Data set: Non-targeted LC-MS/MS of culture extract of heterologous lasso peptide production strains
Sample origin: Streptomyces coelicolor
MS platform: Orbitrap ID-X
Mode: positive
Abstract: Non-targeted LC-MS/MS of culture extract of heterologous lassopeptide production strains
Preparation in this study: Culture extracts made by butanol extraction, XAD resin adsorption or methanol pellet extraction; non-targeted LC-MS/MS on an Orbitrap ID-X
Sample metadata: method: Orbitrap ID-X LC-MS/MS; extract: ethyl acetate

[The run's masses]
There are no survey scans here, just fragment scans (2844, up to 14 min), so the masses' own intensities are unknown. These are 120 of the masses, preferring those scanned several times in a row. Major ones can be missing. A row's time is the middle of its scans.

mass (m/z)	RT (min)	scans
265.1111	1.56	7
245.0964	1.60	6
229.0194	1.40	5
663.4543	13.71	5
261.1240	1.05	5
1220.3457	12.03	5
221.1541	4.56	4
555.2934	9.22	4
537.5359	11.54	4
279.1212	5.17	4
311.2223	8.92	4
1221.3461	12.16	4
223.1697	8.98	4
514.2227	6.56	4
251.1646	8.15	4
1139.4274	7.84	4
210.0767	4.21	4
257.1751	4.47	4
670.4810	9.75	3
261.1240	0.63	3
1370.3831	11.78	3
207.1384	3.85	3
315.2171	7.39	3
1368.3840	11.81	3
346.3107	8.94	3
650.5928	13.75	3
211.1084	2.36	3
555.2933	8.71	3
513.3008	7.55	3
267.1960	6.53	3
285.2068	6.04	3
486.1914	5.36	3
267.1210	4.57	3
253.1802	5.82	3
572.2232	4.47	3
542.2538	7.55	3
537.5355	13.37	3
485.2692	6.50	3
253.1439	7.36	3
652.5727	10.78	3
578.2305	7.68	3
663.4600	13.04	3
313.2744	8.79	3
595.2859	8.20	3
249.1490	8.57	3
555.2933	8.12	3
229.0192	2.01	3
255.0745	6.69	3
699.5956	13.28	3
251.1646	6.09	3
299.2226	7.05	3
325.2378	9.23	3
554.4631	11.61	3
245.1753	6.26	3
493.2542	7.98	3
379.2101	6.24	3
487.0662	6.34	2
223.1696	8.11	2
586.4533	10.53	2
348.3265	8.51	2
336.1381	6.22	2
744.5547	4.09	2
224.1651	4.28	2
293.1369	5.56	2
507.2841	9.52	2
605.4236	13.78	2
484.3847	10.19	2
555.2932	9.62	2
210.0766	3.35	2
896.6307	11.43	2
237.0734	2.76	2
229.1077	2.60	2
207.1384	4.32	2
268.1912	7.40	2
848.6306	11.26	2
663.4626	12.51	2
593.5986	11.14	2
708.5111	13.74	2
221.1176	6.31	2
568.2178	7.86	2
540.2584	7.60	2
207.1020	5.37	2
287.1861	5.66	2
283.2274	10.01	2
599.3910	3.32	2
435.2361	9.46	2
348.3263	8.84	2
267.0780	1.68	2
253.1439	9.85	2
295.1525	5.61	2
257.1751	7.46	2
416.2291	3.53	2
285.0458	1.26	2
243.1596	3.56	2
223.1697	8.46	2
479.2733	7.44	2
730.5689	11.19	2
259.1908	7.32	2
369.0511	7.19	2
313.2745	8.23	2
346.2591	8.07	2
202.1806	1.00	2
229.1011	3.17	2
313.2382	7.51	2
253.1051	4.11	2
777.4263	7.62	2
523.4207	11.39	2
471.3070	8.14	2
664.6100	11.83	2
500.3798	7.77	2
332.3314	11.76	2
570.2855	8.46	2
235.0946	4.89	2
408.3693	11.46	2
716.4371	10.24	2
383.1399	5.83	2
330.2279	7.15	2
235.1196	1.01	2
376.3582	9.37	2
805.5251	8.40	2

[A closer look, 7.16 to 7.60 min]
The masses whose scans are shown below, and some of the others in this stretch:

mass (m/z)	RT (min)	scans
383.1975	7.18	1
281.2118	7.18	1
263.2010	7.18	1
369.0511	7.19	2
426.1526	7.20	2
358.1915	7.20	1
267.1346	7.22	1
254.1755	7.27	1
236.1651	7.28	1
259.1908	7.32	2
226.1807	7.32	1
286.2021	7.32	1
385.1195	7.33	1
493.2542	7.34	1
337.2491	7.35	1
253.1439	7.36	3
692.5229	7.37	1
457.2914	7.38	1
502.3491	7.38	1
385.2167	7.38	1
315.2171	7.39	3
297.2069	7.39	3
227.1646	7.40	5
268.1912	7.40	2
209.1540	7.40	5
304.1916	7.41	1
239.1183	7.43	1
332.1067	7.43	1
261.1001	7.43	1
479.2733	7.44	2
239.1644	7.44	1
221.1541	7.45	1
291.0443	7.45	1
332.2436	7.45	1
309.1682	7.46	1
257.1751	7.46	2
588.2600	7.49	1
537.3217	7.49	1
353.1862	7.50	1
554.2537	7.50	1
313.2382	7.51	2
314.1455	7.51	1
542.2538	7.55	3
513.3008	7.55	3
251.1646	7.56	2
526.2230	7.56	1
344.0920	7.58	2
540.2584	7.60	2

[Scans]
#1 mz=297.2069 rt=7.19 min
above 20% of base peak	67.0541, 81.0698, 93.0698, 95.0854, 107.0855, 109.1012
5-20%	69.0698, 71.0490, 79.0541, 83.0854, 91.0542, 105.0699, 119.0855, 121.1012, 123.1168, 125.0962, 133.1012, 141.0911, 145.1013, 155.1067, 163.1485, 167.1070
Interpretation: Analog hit: FA 17:2;O | [M+H-H2O]+ | delta +31.9898 | +O2. Ion formula C17H29O4+. Reads as two more oxygens. The formula is firmer than the structure.
Annotated peaks: 67.0541 = C5H7+; 69.0698 = C5H9+; 71.0490 = C4H7O+; 79.0541 = C6H7+; 81.0698 = C6H9+; 83.0854 = C6H11+; 91.0542 = C7H7+; 93.0698 = C7H9+; 95.0854 = C7H11+; 105.0699 = C8H9+; 107.0855 = C8H11+; 109.1012 = C8H13+; 119.0855 = C9H11+; 121.1012 = C9H13+; 123.1168 = C9H15+; 133.1012 = C10H13+; 141.0911 = C8H13O2+; 145.1013 = C11H13+; 155.1067 = C9H15O2+; 163.1485 = C12H19+; 167.1070 = C10H15O2+

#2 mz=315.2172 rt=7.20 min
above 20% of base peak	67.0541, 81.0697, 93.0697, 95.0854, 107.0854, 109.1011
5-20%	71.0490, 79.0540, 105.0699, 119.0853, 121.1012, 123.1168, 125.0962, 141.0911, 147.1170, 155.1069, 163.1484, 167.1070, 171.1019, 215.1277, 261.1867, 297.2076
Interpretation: Ion formula C17H31O5+; adduct and structure open. (p = 1.00).
Annotated peaks: 67.0541 = C5H7+; 71.0490 = C4H7O+; 79.0540 = C6H7+; 81.0697 = C6H9+; 93.0697 = C7H9+; 95.0854 = C7H11+; 105.0699 = C8H9+; 107.0854 = C8H11+; 109.1011 = C8H13+; 119.0853 = C9H11+; 121.1012 = C9H13+; 123.1168 = C9H15+; 125.0962 = C8H13O+; 141.0911 = C8H13O2+; 147.1170 = C11H15+; 155.1069 = C9H15O2+; 163.1484 = C12H19+; 167.1070 = C10H15O2+; 171.1019 = C9H15O3+; 215.1277 = C11H19O4+

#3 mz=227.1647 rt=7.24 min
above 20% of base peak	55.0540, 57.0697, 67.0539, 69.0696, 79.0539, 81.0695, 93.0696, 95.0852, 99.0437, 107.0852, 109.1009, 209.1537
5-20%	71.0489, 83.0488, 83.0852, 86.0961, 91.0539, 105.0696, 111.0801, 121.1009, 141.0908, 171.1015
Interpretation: Losses from the precursor: H2O to 209.1537, C4H8 to 171.1015. Fragments with one fitting formula: 171.1015 C9H15O3+, 141.0908 C8H13O2+, 121.1009 C9H13+, 111.0801 C7H11O+, 109.1009 C8H13+, 107.0852 C8H11+, 99.0437 C5H7O2+, 95.0852 C7H11+, 93.0696 C7H9+, 83.0852 C6H11+, 83.0488 C5H7O+, 81.0695 C6H9+, 79.0539 C6H7+, 71.0489 C4H7O+, 69.0696 C5H9+, 67.0539 C5H7+, 57.0697 C4H9+, 55.0540 C4H7+.

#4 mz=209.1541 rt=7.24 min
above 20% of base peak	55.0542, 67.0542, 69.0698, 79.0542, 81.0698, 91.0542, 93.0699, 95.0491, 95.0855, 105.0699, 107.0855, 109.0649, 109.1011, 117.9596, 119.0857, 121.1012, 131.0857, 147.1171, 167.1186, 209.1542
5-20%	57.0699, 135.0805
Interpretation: Level 4: C13H21O2+.
Annotated peaks: 55.0542 = C4H7+; 57.0699 = C4H9+; 67.0542 = C5H7+; 69.0698 = C5H9+; 79.0542 = C6H7+; 81.0698 = C6H9+; 91.0542 = C7H7+; 93.0699 = C7H9+; 95.0491 = C6H7O+; 95.0855 = C7H11+; 105.0699 = C8H9+; 107.0855 = C8H11+; 109.0649 = C7H9O+; 109.1011 = C8H13+; 119.0857 = C9H11+ (loss of C4H10O2); 121.1012 = C9H13+ (loss of C4H8O2); 131.0857 = C10H11+; 135.0805 = C9H11O+ (loss of C4H10O); 147.1171 = C11H15+ (loss of C2H6O2); 209.1542 = C13H21O2+ precursor

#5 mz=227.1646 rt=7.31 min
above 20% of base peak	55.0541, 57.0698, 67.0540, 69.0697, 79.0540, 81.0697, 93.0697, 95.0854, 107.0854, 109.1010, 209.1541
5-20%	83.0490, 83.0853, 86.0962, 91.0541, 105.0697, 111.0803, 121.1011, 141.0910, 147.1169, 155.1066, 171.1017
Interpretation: Losses from the precursor: H2O to 209.1541, C4H8 to 171.1017. Fragments with one fitting formula: 171.1017 C9H15O3+, 155.1066 C9H15O2+, 141.0910 C8H13O2+, 121.1011 C9H13+, 111.0803 C7H11O+, 109.1010 C8H13+, 107.0854 C8H11+, 95.0854 C7H11+, 93.0697 C7H9+, 83.0853 C6H11+, 83.0490 C5H7O+, 81.0697 C6H9+, 79.0540 C6H7+, 69.0697 C5H9+, 67.0540 C5H7+, 57.0698 C4H9+, 55.0541 C4H7+.

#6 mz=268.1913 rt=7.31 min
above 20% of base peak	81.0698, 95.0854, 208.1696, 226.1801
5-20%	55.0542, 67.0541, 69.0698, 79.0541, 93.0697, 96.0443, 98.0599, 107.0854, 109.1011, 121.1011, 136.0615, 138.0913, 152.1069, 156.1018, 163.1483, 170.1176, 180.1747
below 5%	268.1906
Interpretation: C15H26NO3+; most likely C15H25NO3 as [M+H]+. No structure assigned. (p = 0.83).
Annotated peaks: 55.0542 = C4H7+; 67.0541 = C5H7+; 69.0698 = C5H9+; 79.0541 = C6H7+; 81.0698 = C6H9+; 93.0697 = C7H9+; 95.0854 = C7H11+; 96.0443 = C5H6NO+; 98.0599 = C5H8NO+; 107.0854 = C8H11+; 109.1011 = C8H13+; 121.1011 = C9H13+; 138.0913 = C8H12NO+; 152.1069 = C9H14NO+; 156.1018 = C8H14NO2+; 163.1483 = C12H19+; 170.1176 = C9H16NO2+ (loss of C6H10O); 180.1747 = C12H22N+ (loss of C3H4O3); 208.1696 = C13H22NO+ (loss of C2H4O2); 226.1801 = C13H24NO2+ (loss of C2H2O); 268.1906 = C15H26NO3+ precursor

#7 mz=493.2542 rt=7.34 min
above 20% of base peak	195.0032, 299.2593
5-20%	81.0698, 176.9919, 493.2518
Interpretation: Lipid LPG 15:0 (C21H43O9P, [M+Na]+); chains and positions are not fixed. (p = 0.92).
Annotated peaks: 81.0698 = C6H9+; 176.9919 = C3H7NaO5P+; 195.0032 = C3H9NaO6P+; 493.2518 = C21H43NaO9P+ precursor

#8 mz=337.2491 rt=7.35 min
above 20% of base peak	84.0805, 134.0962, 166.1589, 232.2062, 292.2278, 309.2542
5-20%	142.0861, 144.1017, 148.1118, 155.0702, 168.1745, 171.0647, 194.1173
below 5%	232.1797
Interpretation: C19H33N2O3+; most likely C19H32N2O3 as [M+H]+. No structure assigned. (p = 0.84).
Annotated peaks: 84.0805 = C5H10N+; 134.0962 = C9H12N+; 142.0861 = C7H12NO2+; 144.1017 = C7H14NO2+; 148.1118 = C10H14N+; 155.0702 = C8H11O3+; 166.1589 = C11H20N+; 168.1745 = C11H22N+; 194.1173 = C11H16NO2+; 232.2062 = C16H26N+; 292.2278 = C18H30NO2+ (loss of CH3NO); 309.2542 = C18H33N2O2+ (loss of CO)

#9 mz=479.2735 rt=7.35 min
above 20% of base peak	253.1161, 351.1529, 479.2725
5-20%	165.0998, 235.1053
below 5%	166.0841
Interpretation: Best ion formula, uncertain: C23H40N2NaO7+. Another ion of the same compound would help confirm this. (p = 0.79).
Annotated peaks: 165.0998 = C7H14N2NaO+; 166.0841 = C7H13NNaO2+; 235.1053 = C10H16N2NaO3+; 253.1161 = C10H18N2NaO4+; 351.1529 = C15H24N2NaO6+; 479.2725 = C23H40N2NaO7+ precursor

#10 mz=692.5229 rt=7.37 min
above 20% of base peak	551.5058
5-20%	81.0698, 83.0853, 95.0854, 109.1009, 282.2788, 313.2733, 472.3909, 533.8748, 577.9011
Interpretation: Lipid: PE 32:0 (C37H74NO8P, [M+H]+).
Annotated peaks: 81.0698 = C6H9+; 83.0853 = C6H11+; 95.0854 = C7H11+; 109.1009 = C8H13+; 282.2788 = C18H36NO+; 313.2733 = C19H37O3+; 472.3909 = C27H55NO3P+

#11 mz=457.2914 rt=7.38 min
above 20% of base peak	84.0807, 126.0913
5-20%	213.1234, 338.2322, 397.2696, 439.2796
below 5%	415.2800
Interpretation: C23H41N2O7+; most likely C23H40N2O7 as [M+H]+. No structure assigned. (p = 0.73).
Annotated peaks: 84.0807 = C5H10N+; 126.0913 = C7H12NO+; 213.1234 = C10H17N2O3+; 338.2322 = C19H32NO4+; 397.2696 = C21H37N2O5+ (loss of C2H4O2); 415.2800 = C21H39N2O6+ (loss of C2H2O); 439.2796 = C23H39N2O6+ (loss of H2O)

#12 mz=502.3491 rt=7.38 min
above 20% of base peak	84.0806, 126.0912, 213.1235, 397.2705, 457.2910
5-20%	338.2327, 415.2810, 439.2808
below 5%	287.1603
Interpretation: Losses from the precursor: C2H7N to 457.2910. Fragments with one fitting formula: 126.0912 C7H12NO+, 84.0806 C5H10N+. Often a marker: 84.0806 (lysine or pipecolate immonium); isomers are possible. Tentative formulas, best first: C25H48N3O7+ 0.19.

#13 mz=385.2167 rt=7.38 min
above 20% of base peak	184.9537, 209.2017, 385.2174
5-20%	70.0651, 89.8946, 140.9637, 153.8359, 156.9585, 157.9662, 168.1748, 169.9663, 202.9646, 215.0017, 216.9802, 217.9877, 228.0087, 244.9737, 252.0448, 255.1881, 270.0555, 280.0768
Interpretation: Fragments with one fitting formula: 168.1748 C11H22N+, 70.0651 C4H8N+. Often a marker: 70.0651 (proline immonium); isomers are possible.

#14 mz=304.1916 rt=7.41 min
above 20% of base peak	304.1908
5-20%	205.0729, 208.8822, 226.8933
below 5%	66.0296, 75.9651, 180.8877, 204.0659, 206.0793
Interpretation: Best ion formula, uncertain: C18H26NO3+.

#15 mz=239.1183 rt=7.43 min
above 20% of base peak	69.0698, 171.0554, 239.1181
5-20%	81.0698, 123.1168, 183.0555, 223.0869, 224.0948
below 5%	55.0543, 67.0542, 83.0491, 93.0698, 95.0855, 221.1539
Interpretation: C15H15N2O+; most likely C15H14N2O as [M+H]+. No structure assigned. (p = 0.95).
Annotated peaks: 55.0543 = C4H7+; 67.0542 = C5H7+; 69.0698 = C5H9+; 81.0698 = C6H9+; 83.0491 = C5H7O+; 93.0698 = C7H9+; 95.0855 = C7H11+; 171.0554 = C10H7N2O+ (loss of C5H8); 183.0555 = C11H7N2O+ (loss of C4H8); 223.0869 = C14H11N2O+ (loss of CH4); 224.0948 = C14H12N2O+•; 239.1181 = C15H15N2O+ precursor

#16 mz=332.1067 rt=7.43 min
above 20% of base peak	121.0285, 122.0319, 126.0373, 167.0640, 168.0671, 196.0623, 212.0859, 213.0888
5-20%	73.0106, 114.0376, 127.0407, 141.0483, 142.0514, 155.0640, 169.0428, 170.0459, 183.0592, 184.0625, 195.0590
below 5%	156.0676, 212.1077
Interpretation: Best ion formula, uncertain: C16H18N3O3S+. (p = 0.54).
Annotated peaks: 73.0106 = C3H5S+; 114.0376 = C5H8NS+; 121.0285 = C7H5O2+; 126.0373 = C6H8NS+; 141.0483 = C6H9N2S+; 155.0640 = C7H11N2S+; 167.0640 = C8H11N2S+; 168.0671 = C11H8N2+•; 169.0428 = C7H9N2OS+; 183.0592 = C8H11N2OS+; 195.0590 = C9H11N2OS+; 196.0623 = C12H8N2O+•; 212.0859 = C9H14N3OS+; 212.1077 = C14H14NO+; 213.0888 = C12H11N3O+•

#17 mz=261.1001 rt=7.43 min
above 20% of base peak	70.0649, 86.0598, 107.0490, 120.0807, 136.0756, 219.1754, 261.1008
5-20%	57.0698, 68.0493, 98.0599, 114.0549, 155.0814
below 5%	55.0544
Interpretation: Appears at about the same time as scan 15, and the two masses fit one molecule, C15H14N2O, as [M+H]+ there and [M+Na]+ here. That would make the ion C15H14N2NaO+.
Annotated peaks: 55.0544 = C4H7+; 57.0698 = C4H9+; 68.0493 = C4H6N+; 70.0649 = C4H8N+; 86.0598 = C4H8NO+; 98.0599 = C5H8NO+; 107.0490 = C7H7O+; 120.0807 = C8H10N+; 136.0756 = C8H10NO+; 261.1008 = C15H14N2NaO+ precursor

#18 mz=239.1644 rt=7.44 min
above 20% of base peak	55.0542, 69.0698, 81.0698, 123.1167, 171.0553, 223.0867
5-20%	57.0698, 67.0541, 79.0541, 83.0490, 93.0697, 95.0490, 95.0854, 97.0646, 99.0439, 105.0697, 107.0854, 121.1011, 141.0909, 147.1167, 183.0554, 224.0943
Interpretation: Ion formula C14H23O3+; adduct and structure open. (p = 1.00).
Annotated peaks: 55.0542 = C4H7+; 57.0698 = C4H9+; 67.0541 = C5H7+; 69.0698 = C5H9+; 79.0541 = C6H7+; 81.0698 = C6H9+; 83.0490 = C5H7O+; 93.0697 = C7H9+; 95.0490 = C6H7O+; 95.0854 = C7H11+; 97.0646 = C6H9O+; 99.0439 = C5H7O2+; 105.0697 = C8H9+; 107.0854 = C8H11+; 121.1011 = C9H13+; 123.1167 = C9H15+; 141.0909 = C8H13O2+ (loss of C6H10O); 147.1167 = C11H15+ (loss of C3H8O3)

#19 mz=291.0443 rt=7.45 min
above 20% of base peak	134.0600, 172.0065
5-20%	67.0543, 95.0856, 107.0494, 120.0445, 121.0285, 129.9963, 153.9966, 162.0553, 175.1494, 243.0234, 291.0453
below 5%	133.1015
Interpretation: Fragments with one fitting formula: 107.0494 C7H7O+, 67.0543 C5H7+. Tentative formulas, best first: C13H11N2O4S+ 0.31.

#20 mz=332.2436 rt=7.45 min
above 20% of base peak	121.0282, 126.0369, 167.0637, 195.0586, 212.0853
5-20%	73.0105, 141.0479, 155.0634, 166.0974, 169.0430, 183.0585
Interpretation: Best ion formula, uncertain: C17H34NO5+. Another ion of the same compound would help confirm this. Much of the strong signal is not assigned to this ion.

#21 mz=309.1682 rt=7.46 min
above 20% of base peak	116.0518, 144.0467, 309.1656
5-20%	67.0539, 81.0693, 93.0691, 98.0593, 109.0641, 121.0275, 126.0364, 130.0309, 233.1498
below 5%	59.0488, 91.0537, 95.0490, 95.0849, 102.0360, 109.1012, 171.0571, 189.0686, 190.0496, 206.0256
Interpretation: Best ion formula, uncertain: C15H26NaO5+. Another ion of the same compound would help confirm this.

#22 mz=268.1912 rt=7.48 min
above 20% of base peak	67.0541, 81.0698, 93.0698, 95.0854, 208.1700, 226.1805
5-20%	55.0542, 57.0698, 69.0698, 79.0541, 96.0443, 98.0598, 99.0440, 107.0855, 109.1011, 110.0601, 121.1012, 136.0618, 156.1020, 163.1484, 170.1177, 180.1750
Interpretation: C15H26NO3+; most likely C15H25NO3 as [M+H]+. No structure assigned. (p = 0.83).
Annotated peaks: 55.0542 = C4H7+; 57.0698 = C4H9+; 67.0541 = C5H7+; 69.0698 = C5H9+; 79.0541 = C6H7+; 81.0698 = C6H9+; 93.0698 = C7H9+; 95.0854 = C7H11+; 96.0443 = C5H6NO+; 98.0598 = C5H8NO+; 99.0440 = C5H7O2+; 107.0855 = C8H11+; 109.1011 = C8H13+; 110.0601 = C6H8NO+; 121.1012 = C9H13+; 156.1020 = C8H14NO2+; 163.1484 = C12H19+; 170.1177 = C9H16NO2+ (loss of C6H10O); 180.1750 = C12H22N+ (loss of C3H4O3); 208.1700 = C13H22NO+ (loss of C2H4O2); 226.1805 = C13H24NO2+ (loss of C2H2O)

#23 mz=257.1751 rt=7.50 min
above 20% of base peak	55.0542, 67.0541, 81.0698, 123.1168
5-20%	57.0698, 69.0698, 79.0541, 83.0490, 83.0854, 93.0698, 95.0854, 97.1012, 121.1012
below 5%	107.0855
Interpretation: C14H25O4+; most likely C14H24O4 as [M+H]+. No structure assigned. (p = 0.92).
Annotated peaks: 55.0542 = C4H7+; 57.0698 = C4H9+; 67.0541 = C5H7+; 69.0698 = C5H9+; 79.0541 = C6H7+; 81.0698 = C6H9+; 83.0490 = C5H7O+; 83.0854 = C6H11+; 93.0698 = C7H9+; 95.0854 = C7H11+; 97.1012 = C7H13+; 107.0855 = C8H11+; 121.1012 = C9H13+; 123.1168 = C9H15+

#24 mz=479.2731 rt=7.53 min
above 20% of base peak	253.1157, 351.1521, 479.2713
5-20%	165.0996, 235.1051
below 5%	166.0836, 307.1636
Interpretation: Appears at about the same time as scan 11, and together they fit one molecule, C23H40N2O7, as [M+H]+ there and [M+Na]+ here. That would make the ion C23H40N2NaO7+.
Annotated peaks: 165.0996 = C7H14N2NaO+; 166.0836 = C7H13NNaO2+; 235.1051 = C10H16N2NaO3+; 253.1157 = C10H18N2NaO4+; 307.1636 = C14H24N2NaO4+; 351.1521 = C15H24N2NaO6+; 479.2713 = C23H40N2NaO7+ precursor

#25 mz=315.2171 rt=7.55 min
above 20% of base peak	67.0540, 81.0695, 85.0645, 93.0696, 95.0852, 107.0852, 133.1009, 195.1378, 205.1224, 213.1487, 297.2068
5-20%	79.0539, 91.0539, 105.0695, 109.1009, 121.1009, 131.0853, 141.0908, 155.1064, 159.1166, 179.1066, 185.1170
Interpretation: C17H31O5+; most likely C17H30O5 as [M+H]+. No structure assigned. (p = 0.86).
Annotated peaks: 67.0540 = C5H7+; 79.0539 = C6H7+; 81.0695 = C6H9+; 85.0645 = C5H9O+; 91.0539 = C7H7+; 93.0696 = C7H9+; 95.0852 = C7H11+; 105.0695 = C8H9+; 107.0852 = C8H11+; 109.1009 = C8H13+; 121.1009 = C9H13+; 131.0853 = C10H11+; 133.1009 = C10H13+; 141.0908 = C8H13O2+; 155.1064 = C9H15O2+; 159.1166 = C12H15+; 185.1170 = C10H17O3+; 195.1378 = C12H19O2+; 213.1487 = C12H21O3+; 297.2068 = C17H29O4+ (loss of H2O)

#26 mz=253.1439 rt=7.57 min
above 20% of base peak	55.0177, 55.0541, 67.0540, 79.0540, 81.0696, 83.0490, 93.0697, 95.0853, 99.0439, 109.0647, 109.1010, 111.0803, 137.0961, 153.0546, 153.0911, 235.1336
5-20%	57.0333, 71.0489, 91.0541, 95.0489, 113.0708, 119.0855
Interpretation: Ion formula C14H21O4+; adduct and structure open. (p = 1.00).
Annotated peaks: 55.0177 = C3H3O+; 55.0541 = C4H7+; 57.0333 = C3H5O+; 67.0540 = C5H7+; 71.0489 = C4H7O+; 79.0540 = C6H7+; 81.0696 = C6H9+; 83.0490 = C5H7O+; 91.0541 = C7H7+; 93.0697 = C7H9+; 95.0489 = C6H7O+; 95.0853 = C7H11+; 99.0439 = C5H7O2+; 109.0647 = C7H9O+; 109.1010 = C8H13+; 111.0803 = C7H11O+; 119.0855 = C9H11+; 137.0961 = C9H13O+; 153.0546 = C8H9O3+; 153.0911 = C9H13O2+; 235.1336 = C14H19O3+ (loss of H2O)

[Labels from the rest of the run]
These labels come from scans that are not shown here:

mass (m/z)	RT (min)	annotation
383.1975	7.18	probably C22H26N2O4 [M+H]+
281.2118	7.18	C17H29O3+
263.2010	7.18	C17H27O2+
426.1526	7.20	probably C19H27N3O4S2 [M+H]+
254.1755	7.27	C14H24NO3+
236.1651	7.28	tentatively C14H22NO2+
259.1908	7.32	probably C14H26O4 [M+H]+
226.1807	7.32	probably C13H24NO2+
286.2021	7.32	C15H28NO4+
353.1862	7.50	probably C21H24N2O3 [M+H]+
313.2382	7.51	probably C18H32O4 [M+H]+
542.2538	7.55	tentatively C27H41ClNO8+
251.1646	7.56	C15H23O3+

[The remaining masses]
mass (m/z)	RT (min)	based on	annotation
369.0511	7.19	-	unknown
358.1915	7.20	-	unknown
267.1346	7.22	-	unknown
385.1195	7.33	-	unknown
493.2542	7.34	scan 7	LPG 15:0, C21H43O9P [M+Na]+
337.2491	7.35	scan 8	probably C19H32N2O3 [M+H]+
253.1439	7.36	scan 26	C14H21O4+
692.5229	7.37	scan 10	PE 32:0, C37H74NO8P [M+H]+
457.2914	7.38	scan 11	probably C23H40N2O7 [M+H]+
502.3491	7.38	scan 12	unknown
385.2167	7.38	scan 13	unknown
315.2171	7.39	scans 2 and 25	probably C17H30O5 [M+H]+
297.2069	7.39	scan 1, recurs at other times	C17H29O4+ (perhaps background, or a peak's tail)
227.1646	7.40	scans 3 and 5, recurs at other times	unknown (perhaps background, or a peak's tail)
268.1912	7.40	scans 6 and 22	probably C15H25NO3 [M+H]+
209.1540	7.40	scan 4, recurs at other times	C13H21O2+ (perhaps background, or a peak's tail)
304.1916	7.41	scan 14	tentatively C18H26NO3+
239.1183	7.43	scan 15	probably C15H14N2O [M+H]+
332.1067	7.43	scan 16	tentatively C16H18N3O3S+
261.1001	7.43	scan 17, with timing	probably [M+Na]+ of the molecule that gives 239.1183 (C15H14N2O)
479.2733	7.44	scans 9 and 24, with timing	probably [M+Na]+ of the molecule that gives 457.2914 (C23H40N2O7)
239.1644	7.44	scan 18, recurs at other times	C14H23O3+ (perhaps background, or a peak's tail)
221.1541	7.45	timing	probably [M+H-2H2O]+ of the molecule that gives 257.1751 (C14H24O4)
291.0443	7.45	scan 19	unknown
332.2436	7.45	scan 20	tentatively C17H34NO5+ (the spectrum may be mixed)
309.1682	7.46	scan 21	tentatively C15H26NaO5+
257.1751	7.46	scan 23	probably C14H24O4 [M+H]+
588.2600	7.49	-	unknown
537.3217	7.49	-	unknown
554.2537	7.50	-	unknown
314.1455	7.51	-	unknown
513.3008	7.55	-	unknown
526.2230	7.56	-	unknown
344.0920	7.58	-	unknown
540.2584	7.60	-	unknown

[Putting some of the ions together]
- At 7.38 min, 2 masses probably come from one molecule, C23H40N2O7: 457.2914 [M+H]+ and 479.2733 [M+Na]+.
- At 7.43 min, 2 masses probably come from one molecule, C15H14N2O: 239.1183 [M+H]+ and 261.1001 [M+Na]+.
- At 7.46 min, 2 masses probably come from one molecule, C14H24O4: 257.1751 [M+H]+ and 221.1541 [M+H-2H2O]+.